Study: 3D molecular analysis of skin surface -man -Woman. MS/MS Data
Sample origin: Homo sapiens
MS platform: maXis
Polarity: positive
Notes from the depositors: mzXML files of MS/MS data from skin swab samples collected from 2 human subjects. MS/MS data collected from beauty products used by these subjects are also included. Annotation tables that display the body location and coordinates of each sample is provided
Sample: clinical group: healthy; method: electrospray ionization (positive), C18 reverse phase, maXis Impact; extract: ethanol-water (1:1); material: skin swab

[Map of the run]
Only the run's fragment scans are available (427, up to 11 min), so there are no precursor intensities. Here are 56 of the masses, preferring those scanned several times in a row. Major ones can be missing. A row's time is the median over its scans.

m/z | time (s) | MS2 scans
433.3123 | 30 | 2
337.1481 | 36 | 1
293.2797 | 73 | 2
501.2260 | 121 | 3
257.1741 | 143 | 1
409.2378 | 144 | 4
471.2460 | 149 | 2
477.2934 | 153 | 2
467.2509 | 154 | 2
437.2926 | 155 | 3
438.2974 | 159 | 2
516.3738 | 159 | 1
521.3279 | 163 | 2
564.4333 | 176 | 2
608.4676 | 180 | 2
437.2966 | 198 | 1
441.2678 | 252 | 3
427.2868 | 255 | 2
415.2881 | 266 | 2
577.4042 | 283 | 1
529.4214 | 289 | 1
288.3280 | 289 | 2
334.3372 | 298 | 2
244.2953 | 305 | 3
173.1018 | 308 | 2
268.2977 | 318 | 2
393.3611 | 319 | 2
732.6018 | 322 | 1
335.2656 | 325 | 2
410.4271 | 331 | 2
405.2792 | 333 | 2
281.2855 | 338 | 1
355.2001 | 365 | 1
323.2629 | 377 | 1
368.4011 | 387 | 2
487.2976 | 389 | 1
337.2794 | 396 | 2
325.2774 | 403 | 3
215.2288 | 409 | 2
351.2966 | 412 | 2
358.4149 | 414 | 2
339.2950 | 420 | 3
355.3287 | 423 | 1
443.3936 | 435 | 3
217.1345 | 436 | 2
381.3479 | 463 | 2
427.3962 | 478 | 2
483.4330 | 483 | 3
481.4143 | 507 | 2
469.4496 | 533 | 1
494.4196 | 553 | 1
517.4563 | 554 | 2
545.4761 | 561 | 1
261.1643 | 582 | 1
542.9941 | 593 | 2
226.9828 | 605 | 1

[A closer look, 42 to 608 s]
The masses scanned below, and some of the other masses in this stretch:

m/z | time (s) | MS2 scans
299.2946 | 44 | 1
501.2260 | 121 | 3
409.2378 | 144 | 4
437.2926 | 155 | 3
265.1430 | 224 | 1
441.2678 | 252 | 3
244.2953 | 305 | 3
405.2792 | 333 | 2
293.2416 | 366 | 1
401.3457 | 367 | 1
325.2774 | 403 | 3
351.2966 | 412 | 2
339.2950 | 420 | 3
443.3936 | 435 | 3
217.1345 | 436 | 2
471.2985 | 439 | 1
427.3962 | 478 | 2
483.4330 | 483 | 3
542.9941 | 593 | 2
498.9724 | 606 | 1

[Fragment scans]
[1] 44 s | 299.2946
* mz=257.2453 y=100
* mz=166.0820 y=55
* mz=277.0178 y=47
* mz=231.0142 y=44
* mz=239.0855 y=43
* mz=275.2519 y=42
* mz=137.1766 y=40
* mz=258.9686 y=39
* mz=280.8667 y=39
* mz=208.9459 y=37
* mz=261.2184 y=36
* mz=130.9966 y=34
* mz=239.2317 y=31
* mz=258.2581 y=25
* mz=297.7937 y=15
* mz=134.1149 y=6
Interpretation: Tentative composition C19H39O2+. Some main peaks are unassigned, so the spectrum may be mixed.

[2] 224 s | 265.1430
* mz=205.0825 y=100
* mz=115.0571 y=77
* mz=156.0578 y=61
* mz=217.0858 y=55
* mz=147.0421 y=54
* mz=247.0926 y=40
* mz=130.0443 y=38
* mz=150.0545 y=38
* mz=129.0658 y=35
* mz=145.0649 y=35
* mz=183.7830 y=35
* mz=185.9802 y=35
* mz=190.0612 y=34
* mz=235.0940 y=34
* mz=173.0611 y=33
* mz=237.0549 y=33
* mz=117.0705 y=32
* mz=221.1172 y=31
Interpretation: Tentative composition C15H21O4+. Some main peaks are unassigned, so the spectrum may be mixed.

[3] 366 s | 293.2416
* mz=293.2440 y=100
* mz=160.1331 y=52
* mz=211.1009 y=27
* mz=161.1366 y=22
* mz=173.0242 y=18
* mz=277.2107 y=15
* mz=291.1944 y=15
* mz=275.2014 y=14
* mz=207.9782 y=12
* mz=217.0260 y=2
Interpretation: Tentatively Edetol, CC(O)CN(CCN(CC(C)O)CC(C)O)CC(C)O (C14H32N2O4, [M+H]+).

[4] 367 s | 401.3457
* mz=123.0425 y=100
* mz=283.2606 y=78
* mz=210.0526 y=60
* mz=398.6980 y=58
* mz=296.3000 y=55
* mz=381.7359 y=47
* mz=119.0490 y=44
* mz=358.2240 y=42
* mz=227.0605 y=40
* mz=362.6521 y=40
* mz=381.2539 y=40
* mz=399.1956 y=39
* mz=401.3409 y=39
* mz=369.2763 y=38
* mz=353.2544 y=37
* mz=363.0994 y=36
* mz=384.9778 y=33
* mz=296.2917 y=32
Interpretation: Tentative composition C23H46NO4+. The selected precursor is its M+1 isotope peak.

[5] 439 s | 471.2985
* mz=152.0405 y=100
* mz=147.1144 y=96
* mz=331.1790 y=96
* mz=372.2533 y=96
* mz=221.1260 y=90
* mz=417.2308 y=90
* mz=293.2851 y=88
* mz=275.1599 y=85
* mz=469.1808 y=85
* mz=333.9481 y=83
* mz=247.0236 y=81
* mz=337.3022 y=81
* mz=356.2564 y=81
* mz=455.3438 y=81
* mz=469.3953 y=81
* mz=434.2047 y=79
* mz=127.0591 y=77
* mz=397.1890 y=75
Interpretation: The ion is C22H47O8S+. This scan alone may not settle the call. Some main peaks are unassigned, so the spectrum may be mixed.

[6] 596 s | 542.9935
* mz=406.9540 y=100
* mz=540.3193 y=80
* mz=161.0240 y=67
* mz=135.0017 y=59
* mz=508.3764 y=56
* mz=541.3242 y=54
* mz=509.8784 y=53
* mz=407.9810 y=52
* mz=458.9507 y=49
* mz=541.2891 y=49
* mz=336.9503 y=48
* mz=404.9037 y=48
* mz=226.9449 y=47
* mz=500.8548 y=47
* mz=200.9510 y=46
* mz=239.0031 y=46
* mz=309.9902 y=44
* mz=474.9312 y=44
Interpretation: Likely inorganic or metal-containing ion. (p = 0.65)

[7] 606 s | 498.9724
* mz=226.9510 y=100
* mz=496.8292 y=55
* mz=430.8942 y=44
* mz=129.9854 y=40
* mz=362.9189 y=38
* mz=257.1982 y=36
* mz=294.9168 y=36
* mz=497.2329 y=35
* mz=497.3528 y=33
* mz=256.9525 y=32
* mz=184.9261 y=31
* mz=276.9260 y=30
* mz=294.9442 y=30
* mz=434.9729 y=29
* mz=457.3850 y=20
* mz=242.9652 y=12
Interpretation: Likely inorganic or metal-containing ion. (p = 0.65)

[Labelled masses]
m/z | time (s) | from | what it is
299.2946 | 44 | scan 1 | tentatively C19H39O2+ (the spectrum may be mixed)
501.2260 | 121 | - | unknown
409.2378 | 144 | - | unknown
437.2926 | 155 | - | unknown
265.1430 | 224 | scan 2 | tentatively C15H21O4+ (the spectrum may be mixed)
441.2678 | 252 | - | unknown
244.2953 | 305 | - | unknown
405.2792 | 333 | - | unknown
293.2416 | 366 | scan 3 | tentatively Edetol, C14H32N2O4 [M+H]+, usually a lab contaminant
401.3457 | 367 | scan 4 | perhaps an isotope peak of C23H46NO4+
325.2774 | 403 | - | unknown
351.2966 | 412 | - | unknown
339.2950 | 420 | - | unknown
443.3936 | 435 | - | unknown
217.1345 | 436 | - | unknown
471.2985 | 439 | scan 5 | probably C22H47O8S+ (the spectrum may be mixed)
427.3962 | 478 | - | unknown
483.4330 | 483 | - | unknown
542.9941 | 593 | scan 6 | probably an inorganic or metal-containing ion
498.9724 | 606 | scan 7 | probably an inorganic or metal-containing ion